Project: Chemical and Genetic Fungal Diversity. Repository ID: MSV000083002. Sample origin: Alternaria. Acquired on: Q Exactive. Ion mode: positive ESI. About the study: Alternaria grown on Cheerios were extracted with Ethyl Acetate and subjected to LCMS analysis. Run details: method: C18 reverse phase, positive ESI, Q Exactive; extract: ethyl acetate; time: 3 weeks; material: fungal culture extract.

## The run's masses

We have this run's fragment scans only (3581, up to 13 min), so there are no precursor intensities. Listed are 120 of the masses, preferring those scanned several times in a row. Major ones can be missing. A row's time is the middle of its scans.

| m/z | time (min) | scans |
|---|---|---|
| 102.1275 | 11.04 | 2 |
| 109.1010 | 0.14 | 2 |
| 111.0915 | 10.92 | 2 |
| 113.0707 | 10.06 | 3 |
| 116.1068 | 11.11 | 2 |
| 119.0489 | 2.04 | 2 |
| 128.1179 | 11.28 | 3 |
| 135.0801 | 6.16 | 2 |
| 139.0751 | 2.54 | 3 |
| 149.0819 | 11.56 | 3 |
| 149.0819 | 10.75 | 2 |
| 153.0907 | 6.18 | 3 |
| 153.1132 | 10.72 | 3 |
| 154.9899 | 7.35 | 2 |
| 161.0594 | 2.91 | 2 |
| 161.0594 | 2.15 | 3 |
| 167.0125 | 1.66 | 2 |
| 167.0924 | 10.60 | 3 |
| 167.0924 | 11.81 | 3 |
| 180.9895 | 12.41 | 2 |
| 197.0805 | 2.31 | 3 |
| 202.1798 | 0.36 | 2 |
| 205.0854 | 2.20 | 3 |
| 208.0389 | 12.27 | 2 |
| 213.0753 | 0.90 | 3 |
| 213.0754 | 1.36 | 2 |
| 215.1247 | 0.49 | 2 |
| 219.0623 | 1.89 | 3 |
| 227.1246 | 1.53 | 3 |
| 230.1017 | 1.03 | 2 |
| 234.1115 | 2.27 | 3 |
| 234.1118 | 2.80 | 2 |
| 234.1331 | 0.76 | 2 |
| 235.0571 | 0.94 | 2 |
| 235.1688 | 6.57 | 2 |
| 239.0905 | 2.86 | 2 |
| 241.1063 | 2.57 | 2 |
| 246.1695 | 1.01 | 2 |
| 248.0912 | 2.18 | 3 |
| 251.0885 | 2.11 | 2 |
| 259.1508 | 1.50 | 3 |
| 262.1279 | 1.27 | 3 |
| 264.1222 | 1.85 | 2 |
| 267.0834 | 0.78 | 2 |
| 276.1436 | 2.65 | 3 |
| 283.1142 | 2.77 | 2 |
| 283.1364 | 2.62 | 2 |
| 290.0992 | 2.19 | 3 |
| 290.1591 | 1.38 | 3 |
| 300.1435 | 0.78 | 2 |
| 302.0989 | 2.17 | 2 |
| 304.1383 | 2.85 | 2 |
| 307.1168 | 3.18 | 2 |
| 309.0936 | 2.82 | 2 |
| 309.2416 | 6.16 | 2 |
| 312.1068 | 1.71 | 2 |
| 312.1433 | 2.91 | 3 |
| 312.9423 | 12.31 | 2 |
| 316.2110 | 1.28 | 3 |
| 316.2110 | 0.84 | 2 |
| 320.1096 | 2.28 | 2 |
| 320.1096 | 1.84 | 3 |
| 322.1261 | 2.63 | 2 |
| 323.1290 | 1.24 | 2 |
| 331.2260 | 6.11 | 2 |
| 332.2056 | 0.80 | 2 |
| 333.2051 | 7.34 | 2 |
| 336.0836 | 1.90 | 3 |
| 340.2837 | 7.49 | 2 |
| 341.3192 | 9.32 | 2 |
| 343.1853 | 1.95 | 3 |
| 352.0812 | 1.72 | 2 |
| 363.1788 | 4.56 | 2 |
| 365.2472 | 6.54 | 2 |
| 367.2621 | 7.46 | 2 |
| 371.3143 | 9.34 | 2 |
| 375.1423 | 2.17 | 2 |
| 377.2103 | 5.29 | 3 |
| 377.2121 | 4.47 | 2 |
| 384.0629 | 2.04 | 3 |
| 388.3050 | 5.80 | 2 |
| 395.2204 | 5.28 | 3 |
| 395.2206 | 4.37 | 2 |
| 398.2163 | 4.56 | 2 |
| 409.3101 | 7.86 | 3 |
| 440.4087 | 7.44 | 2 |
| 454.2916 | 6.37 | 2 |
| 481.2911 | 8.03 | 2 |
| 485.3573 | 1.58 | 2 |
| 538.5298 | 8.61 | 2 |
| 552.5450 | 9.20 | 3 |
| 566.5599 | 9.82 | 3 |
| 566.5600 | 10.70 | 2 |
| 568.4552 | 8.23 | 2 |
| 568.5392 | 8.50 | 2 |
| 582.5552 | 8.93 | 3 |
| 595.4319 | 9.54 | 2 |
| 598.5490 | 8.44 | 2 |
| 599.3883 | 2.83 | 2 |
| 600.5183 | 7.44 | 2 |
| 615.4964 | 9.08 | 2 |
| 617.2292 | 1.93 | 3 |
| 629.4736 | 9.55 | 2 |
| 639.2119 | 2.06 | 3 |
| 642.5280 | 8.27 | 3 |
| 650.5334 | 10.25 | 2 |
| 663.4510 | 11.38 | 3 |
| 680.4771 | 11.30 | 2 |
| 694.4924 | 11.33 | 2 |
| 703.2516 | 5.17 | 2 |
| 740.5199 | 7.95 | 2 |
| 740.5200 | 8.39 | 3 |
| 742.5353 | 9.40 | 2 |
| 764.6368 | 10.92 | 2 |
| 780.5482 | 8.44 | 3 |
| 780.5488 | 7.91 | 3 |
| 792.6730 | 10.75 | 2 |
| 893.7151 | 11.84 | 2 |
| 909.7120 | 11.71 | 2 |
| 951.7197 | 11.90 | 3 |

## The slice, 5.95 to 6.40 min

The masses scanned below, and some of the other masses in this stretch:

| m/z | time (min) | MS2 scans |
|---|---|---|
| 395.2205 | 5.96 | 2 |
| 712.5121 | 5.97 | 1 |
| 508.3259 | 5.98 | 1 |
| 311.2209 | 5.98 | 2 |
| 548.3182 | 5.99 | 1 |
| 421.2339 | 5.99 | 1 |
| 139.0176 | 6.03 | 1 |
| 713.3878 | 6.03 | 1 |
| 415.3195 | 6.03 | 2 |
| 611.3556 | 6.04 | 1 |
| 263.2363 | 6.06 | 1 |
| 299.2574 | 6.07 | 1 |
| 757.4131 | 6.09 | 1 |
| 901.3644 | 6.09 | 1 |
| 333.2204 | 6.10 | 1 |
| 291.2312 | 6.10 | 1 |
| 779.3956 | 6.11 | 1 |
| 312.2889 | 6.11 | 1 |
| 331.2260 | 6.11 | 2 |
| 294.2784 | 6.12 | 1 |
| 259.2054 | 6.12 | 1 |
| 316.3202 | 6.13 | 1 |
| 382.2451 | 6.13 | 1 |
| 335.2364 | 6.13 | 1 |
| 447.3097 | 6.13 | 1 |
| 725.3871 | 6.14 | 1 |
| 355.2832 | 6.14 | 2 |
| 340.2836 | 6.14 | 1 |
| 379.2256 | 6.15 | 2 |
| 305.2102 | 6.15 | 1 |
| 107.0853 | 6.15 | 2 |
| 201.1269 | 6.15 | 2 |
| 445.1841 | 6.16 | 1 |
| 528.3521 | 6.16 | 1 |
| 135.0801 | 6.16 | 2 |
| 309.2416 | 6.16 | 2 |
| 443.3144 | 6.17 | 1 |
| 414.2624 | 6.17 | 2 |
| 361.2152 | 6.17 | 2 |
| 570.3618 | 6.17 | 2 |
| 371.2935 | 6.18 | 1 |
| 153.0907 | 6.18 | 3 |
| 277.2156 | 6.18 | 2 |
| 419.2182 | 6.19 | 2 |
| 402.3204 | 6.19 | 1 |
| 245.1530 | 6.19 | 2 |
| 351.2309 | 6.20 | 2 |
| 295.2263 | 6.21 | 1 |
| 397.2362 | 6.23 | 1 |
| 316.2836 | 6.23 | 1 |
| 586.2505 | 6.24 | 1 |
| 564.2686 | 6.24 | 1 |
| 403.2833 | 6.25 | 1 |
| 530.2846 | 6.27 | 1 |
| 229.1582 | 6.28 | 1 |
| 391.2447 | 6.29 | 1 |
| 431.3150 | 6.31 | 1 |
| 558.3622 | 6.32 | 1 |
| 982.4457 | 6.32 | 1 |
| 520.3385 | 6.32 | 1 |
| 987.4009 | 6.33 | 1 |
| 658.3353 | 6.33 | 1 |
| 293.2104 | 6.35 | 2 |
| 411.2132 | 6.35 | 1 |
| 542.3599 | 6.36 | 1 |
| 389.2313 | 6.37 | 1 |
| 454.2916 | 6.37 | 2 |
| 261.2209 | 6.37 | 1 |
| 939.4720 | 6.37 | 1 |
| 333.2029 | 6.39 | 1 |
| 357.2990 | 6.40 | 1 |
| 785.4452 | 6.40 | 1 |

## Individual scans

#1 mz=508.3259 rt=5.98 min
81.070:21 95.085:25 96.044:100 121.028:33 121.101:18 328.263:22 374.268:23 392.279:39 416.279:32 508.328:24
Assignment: The ion is C28H46NO7+.
Peaks:
81.070 = C6H9+
95.085 = C7H11+
96.044 = C5H6NO+
121.028 = C7H5O2+
328.263 = C22H34NO+
374.268 = C23H36NO3+
392.279 = C23H38NO4+
416.279 = C25H38NO4+ loss of C3H8O3
508.328 = C28H46NO7+ precursor

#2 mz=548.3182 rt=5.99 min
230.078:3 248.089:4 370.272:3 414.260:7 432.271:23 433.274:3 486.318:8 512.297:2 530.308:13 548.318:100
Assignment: Ion C28H47NNaO8+, likely [M+Na]+ of C28H47NO8; structure open.
Peaks:
230.078 = C11H13NNaO3+
248.089 = C11H15NNaO4+
414.260 = C23H37NNaO4+
432.271 = C23H39NNaO5+
486.318 = C27H45NNaO5+ loss of CH2O3
530.308 = C28H45NNaO7+ loss of H2O
548.318 = C28H47NNaO8+ precursor

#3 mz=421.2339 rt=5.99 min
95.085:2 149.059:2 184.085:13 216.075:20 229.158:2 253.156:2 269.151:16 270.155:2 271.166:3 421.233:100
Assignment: Ion C25H34NaO4+, likely [M+Na]+ of C25H34O4; structure open.
Peaks:
95.085 = C7H11+
149.059 = C9H9O2+
184.085 = C11H13NaO+•
216.075 = C11H13NaO3+•
229.158 = C16H21O+
253.156 = C16H22NaO+
269.151 = C16H22NaO2+
271.166 = C16H24NaO2+
421.233 = C25H34NaO4+ precursor

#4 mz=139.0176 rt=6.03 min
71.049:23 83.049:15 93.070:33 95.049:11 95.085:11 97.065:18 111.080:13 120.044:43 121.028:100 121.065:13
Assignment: Unassigned.

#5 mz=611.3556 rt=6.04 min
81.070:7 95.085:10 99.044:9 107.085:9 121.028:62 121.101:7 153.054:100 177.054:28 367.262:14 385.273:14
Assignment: Candidate ion formulas, none certain: C36H51O8+, score 0.71. If right, neutral C36H50O8, [M+H]+. If C36H51O8+: assigned product ions: 385.273 C25H37O3+, 367.262 C25H35O2+, 177.054 C10H9O3+, 153.054 C8H9O3+, 121.028 C7H5O2+, 107.085 C8H11+, 99.044 C5H7O2+, 95.085 C7H11+, 81.070 C6H9+.

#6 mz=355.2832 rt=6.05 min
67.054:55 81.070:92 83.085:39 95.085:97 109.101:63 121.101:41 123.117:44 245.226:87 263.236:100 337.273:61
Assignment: Ion C21H39O4+, likely [M+H]+ of C21H38O4; structure open.
Peaks:
67.054 = C5H7+
81.070 = C6H9+
83.085 = C6H11+
95.085 = C7H11+
109.101 = C8H13+
123.117 = C9H15+
245.226 = C18H29+
263.236 = C18H31O+ loss of C3H8O3
337.273 = C21H37O3+ loss of H2O

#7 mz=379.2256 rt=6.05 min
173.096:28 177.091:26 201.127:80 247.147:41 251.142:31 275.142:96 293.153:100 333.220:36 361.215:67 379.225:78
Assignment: The ion is C25H31O3+.
Peaks:
173.096 = C12H13O+
177.091 = C11H13O2+
201.127 = C14H17O+
247.147 = C19H19+
251.142 = C18H19O+
275.142 = C20H19O+
293.153 = C20H21O2+ loss of C5H10O
333.220 = C24H29O+ loss of CH2O2
361.215 = C25H29O2+ loss of H2O
379.225 = C25H31O3+ precursor

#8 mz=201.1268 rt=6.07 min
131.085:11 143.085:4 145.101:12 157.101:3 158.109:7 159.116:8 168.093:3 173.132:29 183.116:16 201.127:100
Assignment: The ion is C14H17O+.
Peaks:
131.085 = C10H11+ loss of C4H6O
143.085 = C11H11+ loss of C3H6O
145.101 = C11H13+ loss of C3H4O
157.101 = C12H13+ loss of C2H4O
158.109 = C12H14+•
159.116 = C12H15+ loss of C2H2O
168.093 = C13H12+•
173.132 = C13H17+ loss of CO
183.116 = C14H15+ loss of H2O
201.127 = C14H17O+ precursor

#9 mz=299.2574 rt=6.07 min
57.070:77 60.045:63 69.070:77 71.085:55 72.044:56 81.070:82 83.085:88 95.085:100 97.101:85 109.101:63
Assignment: Ion C18H35O3+, likely [M+H]+ of C18H34O3; structure open.
Possible structures for C18H34O3 [M+H]+ (probability):
9-Oxooctadecanoic acid, CCCCCCCCCC(=O)CCCCCCCC(=O)O: 0.46
10-Oxooctadecanoic acid, CCCCCCCCC(=O)CCCCCCCCC(=O)O: 0.05
FA 18:1+1O, CCCCCCCCC1OC1CCCCCCCC(=O)O: 0.04
something else: 0.45
Peaks:
57.070 = C4H9+
69.070 = C5H9+
71.085 = C5H11+
81.070 = C6H9+
83.085 = C6H11+
95.085 = C7H11+
97.101 = C7H13+
109.101 = C8H13+

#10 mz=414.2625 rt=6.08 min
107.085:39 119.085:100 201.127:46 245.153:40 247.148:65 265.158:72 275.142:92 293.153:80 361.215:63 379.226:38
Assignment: Ion formula probably C25H36NO4+. Another ion of the same compound would help confirm this.
Peaks:
107.085 = C8H11+
119.085 = C9H11+
201.127 = C14H17O+
245.153 = C16H21O2+
265.158 = C19H21O+
361.215 = C25H29O2+ loss of 2 H2O + NH3
379.226 = C25H31O3+ loss of H2O + NH3

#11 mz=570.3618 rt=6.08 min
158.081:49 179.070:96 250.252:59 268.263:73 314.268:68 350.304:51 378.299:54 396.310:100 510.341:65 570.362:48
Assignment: Ion formula probably C30H52NO9+.
Peaks:
158.081 = C7H12NO3+
179.070 = C10H11O3+
250.252 = C17H32N+
268.263 = C17H34NO+
314.268 = C18H36NO3+
350.304 = C22H40NO2+
378.299 = C23H40NO3+
396.310 = C23H42NO4+
510.341 = C28H48NO7+ loss of C2H4O2
570.362 = C30H52NO9+ precursor

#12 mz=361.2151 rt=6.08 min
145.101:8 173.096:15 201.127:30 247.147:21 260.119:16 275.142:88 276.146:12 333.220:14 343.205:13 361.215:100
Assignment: The ion is C25H29O2+.
Peaks:
145.101 = C11H13+
173.096 = C12H13O+
201.127 = C14H17O+
247.147 = C19H19+
260.119 = C19H16O+•
275.142 = C20H19O+ loss of C5H10O
333.220 = C24H29O+ loss of CO
343.205 = C25H27O+ loss of H2O
361.215 = C25H29O2+ precursor

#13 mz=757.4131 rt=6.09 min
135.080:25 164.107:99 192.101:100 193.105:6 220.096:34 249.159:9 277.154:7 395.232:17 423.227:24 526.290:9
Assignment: By mass alone: 164.107 C10H14NO+, 135.080 C9H11O+.

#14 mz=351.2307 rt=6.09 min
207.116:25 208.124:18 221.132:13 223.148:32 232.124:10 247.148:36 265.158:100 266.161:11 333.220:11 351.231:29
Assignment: The ion is C24H31O2+.
Peaks:
207.116 = C16H15+
208.124 = C16H16+•
221.132 = C17H17+
223.148 = C17H19+
232.124 = C18H16+•
247.148 = C19H19+
265.158 = C19H21O+ loss of C5H10O
333.220 = C24H29O+ loss of H2O
351.231 = C24H31O2+ precursor

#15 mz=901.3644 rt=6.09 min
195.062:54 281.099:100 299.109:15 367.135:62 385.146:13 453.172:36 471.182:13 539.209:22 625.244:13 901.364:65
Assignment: [M+Na]+ of C40H62O21, probably CC(O)CC(=O)OC(C)CC(=O)OC(C)CC(=O)OC(C)CC(=O)OC(C)CC(=O)OC(C)CC(=O)OC(C)CC(=O)OC(C)CC(=O)OC(C)CC(=O)OC(C)CC(=O)O.
Possible structures for C40H62O21 [M+Na]+ (probability):
CC(O)CC(=O)OC(C)CC(=O)OC(C)CC(=O)OC(C)CC(=O)OC(C)CC(=O)OC(C)CC(=O)OC(C)CC(=O)OC(C)CC(=O)OC(C)CC(=O)OC(C)CC(=O)O: 0.77
something else: 0.23
Peaks:
195.062 = C8H12NaO4+
281.099 = C12H18NaO6+
299.109 = C12H20NaO7+
367.135 = C16H24NaO8+
385.146 = C16H26NaO9+
453.172 = C20H30NaO10+
471.182 = C20H32NaO11+
539.209 = C24H36NaO12+
625.244 = C28H42NaO14+
901.364 = C40H62NaO21+ precursor

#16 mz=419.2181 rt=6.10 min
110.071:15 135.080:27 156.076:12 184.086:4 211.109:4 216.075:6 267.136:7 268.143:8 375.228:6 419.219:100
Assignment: Precursor loses CO2 to 375.228. By mass alone: 156.076 C6H10N3O2+, 135.080 C9H11O+, 110.071 C5H8N3+.

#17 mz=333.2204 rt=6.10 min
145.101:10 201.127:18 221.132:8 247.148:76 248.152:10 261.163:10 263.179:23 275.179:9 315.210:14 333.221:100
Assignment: Ion formula probably C24H29O+.
Peaks:
145.101 = C11H13+
201.127 = C14H17O+
221.132 = C17H17+
247.148 = C19H19+ loss of C5H10O
261.163 = C20H21+ loss of C4H8O
263.179 = C20H23+ loss of C4H6O
275.179 = C21H23+ loss of C3H6O
315.210 = C24H27+ loss of H2O
333.221 = C24H29O+ precursor

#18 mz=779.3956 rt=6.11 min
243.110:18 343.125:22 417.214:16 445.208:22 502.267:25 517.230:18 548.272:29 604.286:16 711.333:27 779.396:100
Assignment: Precursor loses C5H8 to 711.333.

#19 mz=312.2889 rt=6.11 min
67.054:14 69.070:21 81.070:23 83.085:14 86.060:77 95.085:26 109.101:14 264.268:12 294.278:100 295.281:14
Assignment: A weak lead: SPB 19:2;O2, C19H37NO2, [M+H]+.
Peaks:
67.054 = C5H7+
69.070 = C5H9+
81.070 = C6H9+
83.085 = C6H11+
86.060 = C4H8NO+
95.085 = C7H11+
109.101 = C8H13+
264.268 = C18H34N+ loss of CH4O2
294.278 = C19H36NO+ loss of H2O

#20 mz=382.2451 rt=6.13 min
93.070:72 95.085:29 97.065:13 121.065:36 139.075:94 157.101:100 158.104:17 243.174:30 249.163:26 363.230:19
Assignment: By mass alone: 157.101 C12H13+, 139.075 C8H11O2+, 121.065 C8H9O+, 97.065 C6H9O+, 95.085 C7H11+, 93.070 C7H9+.

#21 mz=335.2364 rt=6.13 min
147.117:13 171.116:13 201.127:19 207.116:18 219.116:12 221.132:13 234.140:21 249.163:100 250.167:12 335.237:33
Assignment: Ion formula probably C24H31O+.
Peaks:
147.117 = C11H15+
171.116 = C13H15+
201.127 = C14H17O+
207.116 = C16H15+
219.116 = C17H15+
221.132 = C17H17+
234.140 = C18H18+•
249.163 = C19H21+ loss of C5H10O
335.237 = C24H31O+ precursor

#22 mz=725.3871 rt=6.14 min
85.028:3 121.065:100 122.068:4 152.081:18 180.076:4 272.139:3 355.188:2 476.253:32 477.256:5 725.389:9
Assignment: Ion formula probably C42H53N4O7+. Another ion of the same compound would help confirm this.
Peaks:
121.065 = C8H9O+
152.081 = C7H10N3O+
180.076 = C8H10N3O2+
476.253 = C28H34N3O4+
725.389 = C42H53N4O7+ precursor

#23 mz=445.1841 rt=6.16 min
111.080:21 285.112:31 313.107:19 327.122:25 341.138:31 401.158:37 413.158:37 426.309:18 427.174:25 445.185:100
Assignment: The ion is C24H29O8+.
Peaks:
111.080 = C7H11O+
285.112 = C17H17O4+
313.107 = C18H17O5+
327.122 = C19H19O5+
341.138 = C20H21O5+
401.158 = C22H25O7+ loss of C2H4O
413.158 = C23H25O7+ loss of CH4O
427.174 = C24H27O7+ loss of H2O
445.185 = C24H29O8+ precursor

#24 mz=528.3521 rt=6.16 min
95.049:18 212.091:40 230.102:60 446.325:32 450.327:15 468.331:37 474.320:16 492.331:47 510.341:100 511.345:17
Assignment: The ion is C28H50NO8+.
Peaks:
95.049 = C6H7O+
212.091 = C10H14NO4+
230.102 = C10H16NO5+
446.325 = C27H44NO4+
468.331 = C26H46NO6+ loss of C2H4O2
474.320 = C28H44NO5+ loss of 3 H2O
492.331 = C28H46NO6+ loss of 2 H2O
510.341 = C28H48NO7+ loss of H2O

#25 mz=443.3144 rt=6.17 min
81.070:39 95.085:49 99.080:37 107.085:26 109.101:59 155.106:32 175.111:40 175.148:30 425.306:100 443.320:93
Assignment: By mass alone: 155.106 C9H15O2+, 109.101 C8H13+, 107.085 C8H11+, 99.080 C6H11O+, 95.085 C7H11+, 81.070 C6H9+.

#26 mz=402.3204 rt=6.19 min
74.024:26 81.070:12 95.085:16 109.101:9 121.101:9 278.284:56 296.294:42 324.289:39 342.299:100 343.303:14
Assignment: Ion C22H44NO5+, likely [M+H]+ of C22H43NO5; structure open. Likely class: Carboxylic acids and derivatives.
Peaks:
74.024 = C2H4NO2+
81.070 = C6H9+
95.085 = C7H11+
109.101 = C8H13+
278.284 = C19H36N+
296.294 = C19H38NO+
324.289 = C20H38NO2+ loss of C2H6O3
342.299 = C20H40NO3+ loss of C2H4O2

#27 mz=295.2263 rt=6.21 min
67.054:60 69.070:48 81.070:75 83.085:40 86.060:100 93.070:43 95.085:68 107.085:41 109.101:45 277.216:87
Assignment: The ion is C18H31O3+.
Peaks:
67.054 = C5H7+
69.070 = C5H9+
81.070 = C6H9+
83.085 = C6H11+
93.070 = C7H9+
95.085 = C7H11+
107.085 = C8H11+
109.101 = C8H13+
277.216 = C18H29O2+ loss of H2O

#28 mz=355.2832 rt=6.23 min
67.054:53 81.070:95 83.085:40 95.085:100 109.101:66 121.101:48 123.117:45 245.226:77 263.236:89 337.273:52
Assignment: Ion C21H39O4+, likely [M+H]+ of C21H38O4; structure open.
Peaks:
67.054 = C5H7+
81.070 = C6H9+
83.085 = C6H11+
95.085 = C7H11+
109.101 = C8H13+
123.117 = C9H15+
245.226 = C18H29+
263.236 = C18H31O+ loss of C3H8O3
337.273 = C21H37O3+ loss of H2O

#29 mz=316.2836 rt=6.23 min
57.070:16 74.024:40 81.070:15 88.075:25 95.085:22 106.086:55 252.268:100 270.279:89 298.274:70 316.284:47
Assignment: Ion C18H38NO3+, likely [M+H]+ of C18H37NO3; structure open.
Peaks:
57.070 = C4H9+
74.024 = C2H4NO2+
81.070 = C6H9+
88.075 = C4H10NO+
95.085 = C7H11+
106.086 = C4H12NO2+
252.268 = C17H34N+ loss of CH2O2 + H2O
270.279 = C17H36NO+ loss of CH2O2
298.274 = C18H36NO2+ loss of H2O
316.284 = C18H38NO3+ precursor

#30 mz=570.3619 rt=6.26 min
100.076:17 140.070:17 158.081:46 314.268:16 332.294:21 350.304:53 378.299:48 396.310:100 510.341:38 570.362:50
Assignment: Ion formula probably C30H52NO9+.
Peaks:
100.076 = C5H10NO+
140.070 = C7H10NO2+
158.081 = C7H12NO3+
314.268 = C18H36NO3+
332.294 = C22H38NO+
350.304 = C22H40NO2+
378.299 = C23H40NO3+
396.310 = C23H42NO4+
510.341 = C28H48NO7+ loss of C2H4O2
570.362 = C30H52NO9+ precursor

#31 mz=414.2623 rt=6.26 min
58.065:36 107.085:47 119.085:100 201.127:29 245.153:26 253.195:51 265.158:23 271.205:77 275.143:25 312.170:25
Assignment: Ion formula probably C25H36NO4+. Another ion of the same compound would help confirm this.
Peaks:
58.065 = C3H8N+
107.085 = C8H11+
119.085 = C9H11+
201.127 = C14H17O+
245.153 = C16H21O2+
253.195 = C19H25+
265.158 = C19H21O+
271.205 = C19H27O+

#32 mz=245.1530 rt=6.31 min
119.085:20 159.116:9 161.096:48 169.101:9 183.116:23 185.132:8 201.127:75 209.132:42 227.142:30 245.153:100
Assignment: The ion is C16H21O2+.
Peaks:
119.085 = C9H11+
159.116 = C12H15+ loss of C4H6O2
161.096 = C11H13O+ loss of C5H8O
169.101 = C13H13+ loss of C3H8O2
183.116 = C14H15+ loss of C2H6O2
185.132 = C14H17+ loss of C2H4O2
201.127 = C14H17O+ loss of C2H4O
209.132 = C16H17+ loss of 2 H2O
227.142 = C16H19O+ loss of H2O
245.153 = C16H21O2+ precursor

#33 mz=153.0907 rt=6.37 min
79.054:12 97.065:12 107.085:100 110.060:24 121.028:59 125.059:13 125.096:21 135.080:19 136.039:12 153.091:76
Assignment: The ion is C9H13O2+.
Peaks:
79.054 = C6H7+ loss of C3H6O2
97.065 = C6H9O+ loss of C3H4O
107.085 = C8H11+ loss of CH2O2
125.059 = C7H9O2+ loss of C2H4
125.096 = C8H13O+ loss of CO
135.080 = C9H11O+ loss of H2O
153.091 = C9H13O2+ precursor

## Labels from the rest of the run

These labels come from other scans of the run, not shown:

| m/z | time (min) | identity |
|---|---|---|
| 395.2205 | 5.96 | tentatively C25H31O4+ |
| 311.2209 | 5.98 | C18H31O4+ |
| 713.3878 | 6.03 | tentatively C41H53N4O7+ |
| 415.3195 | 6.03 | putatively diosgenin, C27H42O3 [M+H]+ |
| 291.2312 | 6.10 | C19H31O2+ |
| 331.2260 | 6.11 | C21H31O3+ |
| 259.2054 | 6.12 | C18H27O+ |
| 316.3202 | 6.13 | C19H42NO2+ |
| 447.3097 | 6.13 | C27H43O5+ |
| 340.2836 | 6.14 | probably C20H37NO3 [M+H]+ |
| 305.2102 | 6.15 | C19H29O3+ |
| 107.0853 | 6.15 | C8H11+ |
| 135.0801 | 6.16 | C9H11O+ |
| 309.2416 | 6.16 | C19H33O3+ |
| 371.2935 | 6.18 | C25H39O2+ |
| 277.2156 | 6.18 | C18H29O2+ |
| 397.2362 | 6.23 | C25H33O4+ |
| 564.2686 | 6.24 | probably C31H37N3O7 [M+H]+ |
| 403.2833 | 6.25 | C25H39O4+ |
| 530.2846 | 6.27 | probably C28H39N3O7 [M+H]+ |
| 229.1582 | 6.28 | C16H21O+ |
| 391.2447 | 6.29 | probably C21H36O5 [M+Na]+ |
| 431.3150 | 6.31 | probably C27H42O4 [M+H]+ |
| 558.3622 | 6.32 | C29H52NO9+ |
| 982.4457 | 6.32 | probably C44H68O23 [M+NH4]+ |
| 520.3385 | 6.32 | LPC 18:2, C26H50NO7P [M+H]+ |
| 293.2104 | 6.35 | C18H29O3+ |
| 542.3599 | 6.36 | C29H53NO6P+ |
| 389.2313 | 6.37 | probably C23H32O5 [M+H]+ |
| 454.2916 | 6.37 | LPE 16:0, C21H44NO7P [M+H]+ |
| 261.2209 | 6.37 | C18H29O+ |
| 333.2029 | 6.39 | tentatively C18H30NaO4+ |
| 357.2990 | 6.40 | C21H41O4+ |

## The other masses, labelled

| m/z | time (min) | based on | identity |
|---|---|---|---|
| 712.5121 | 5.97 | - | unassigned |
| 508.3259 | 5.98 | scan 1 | C28H46NO7+ |
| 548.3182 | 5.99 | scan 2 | probably C28H47NO8 [M+Na]+ |
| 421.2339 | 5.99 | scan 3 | probably C25H34O4 [M+Na]+ |
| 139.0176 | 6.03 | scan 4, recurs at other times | unassigned (perhaps background, or a peak's tail) |
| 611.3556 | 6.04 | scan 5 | unassigned |
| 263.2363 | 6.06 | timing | probably [M+H-2H2O]+ of the molecule that gives 299.2574 (C18H34O3) |
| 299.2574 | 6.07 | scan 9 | probably C18H34O3 [M+H]+ |
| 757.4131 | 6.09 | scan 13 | unassigned |
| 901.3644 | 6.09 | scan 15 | likely CC(O)CC(=O)OC(C)CC(=O)OC(C)CC(=O)OC(C)CC(=O)OC(C)CC(=O)OC(C)CC(=O)OC(C)CC(=O)OC(C)CC(=O)OC(C)CC(=O)OC(C)CC(=O)O, C40H62O21 [M+Na]+ |
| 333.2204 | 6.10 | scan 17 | tentatively C24H29O+ |
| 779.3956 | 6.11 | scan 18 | unassigned |
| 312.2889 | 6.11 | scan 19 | tentatively SPB 19:2;O2, C19H37NO2 [M+H]+ |
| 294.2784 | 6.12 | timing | probably [M+H-H2O]+ of the molecule that gives 312.2889 (tentatively SPB 19:2;O2) |
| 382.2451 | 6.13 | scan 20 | unassigned |
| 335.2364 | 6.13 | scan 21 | tentatively C24H31O+ |
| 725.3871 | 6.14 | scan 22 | tentatively C42H53N4O7+ |
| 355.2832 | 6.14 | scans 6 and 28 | probably C21H38O4 [M+H]+ |
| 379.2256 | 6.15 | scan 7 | C25H31O3+ |
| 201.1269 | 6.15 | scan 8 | C14H17O+ |
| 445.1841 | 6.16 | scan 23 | C24H29O8+ |
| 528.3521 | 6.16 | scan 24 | C28H50NO8+ |
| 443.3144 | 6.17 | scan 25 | unassigned |
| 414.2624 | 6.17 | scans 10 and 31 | tentatively C25H36NO4+ |
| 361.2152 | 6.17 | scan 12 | C25H29O2+ |
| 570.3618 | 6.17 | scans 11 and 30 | tentatively C30H52NO9+ |
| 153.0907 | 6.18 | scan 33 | C9H13O2+ |
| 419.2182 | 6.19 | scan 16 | unassigned |
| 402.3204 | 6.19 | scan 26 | probably C22H43NO5 [M+H]+ |
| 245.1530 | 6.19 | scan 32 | C16H21O2+ |
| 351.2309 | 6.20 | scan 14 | C24H31O2+ |
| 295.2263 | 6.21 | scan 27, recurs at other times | C18H31O3+ (perhaps background, or a peak's tail) |
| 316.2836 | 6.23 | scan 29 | probably C18H37NO3 [M+H]+ |
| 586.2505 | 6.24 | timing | probably [M+Na]+ of the molecule that gives 564.2686 (C31H37N3O7) |
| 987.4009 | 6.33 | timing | probably [M+Na]+ of the molecule that gives 982.4457 (C44H68O23) |
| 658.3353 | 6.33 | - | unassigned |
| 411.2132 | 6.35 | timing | probably [M+Na]+ of the molecule that gives 389.2313 (C23H32O5) |
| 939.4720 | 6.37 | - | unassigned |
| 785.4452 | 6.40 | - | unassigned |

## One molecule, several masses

- At 6.07 min, 2 masses probably come from one molecule, C18H34O3: 299.2574 [M+H]+ and 263.2363 [M+H-2H2O]+.
- At 6.11 min, 2 masses probably come from one molecule, tentatively SPB 19:2;O2 (C19H37NO2): 312.2889 [M+H]+ and 294.2784 [M+H-H2O]+.
- At 6.24 min, 2 masses probably come from one molecule, C31H37N3O7: 564.2686 [M+H]+ and 586.2505 [M+Na]+.
- At 6.32 min, 2 masses probably come from one molecule, C44H68O23: 982.4457 [M+NH4]+ and 987.4009 [M+Na]+.
- At 6.37 min, 2 masses probably come from one molecule, C23H32O5: 389.2313 [M+H]+ and 411.2132 [M+Na]+.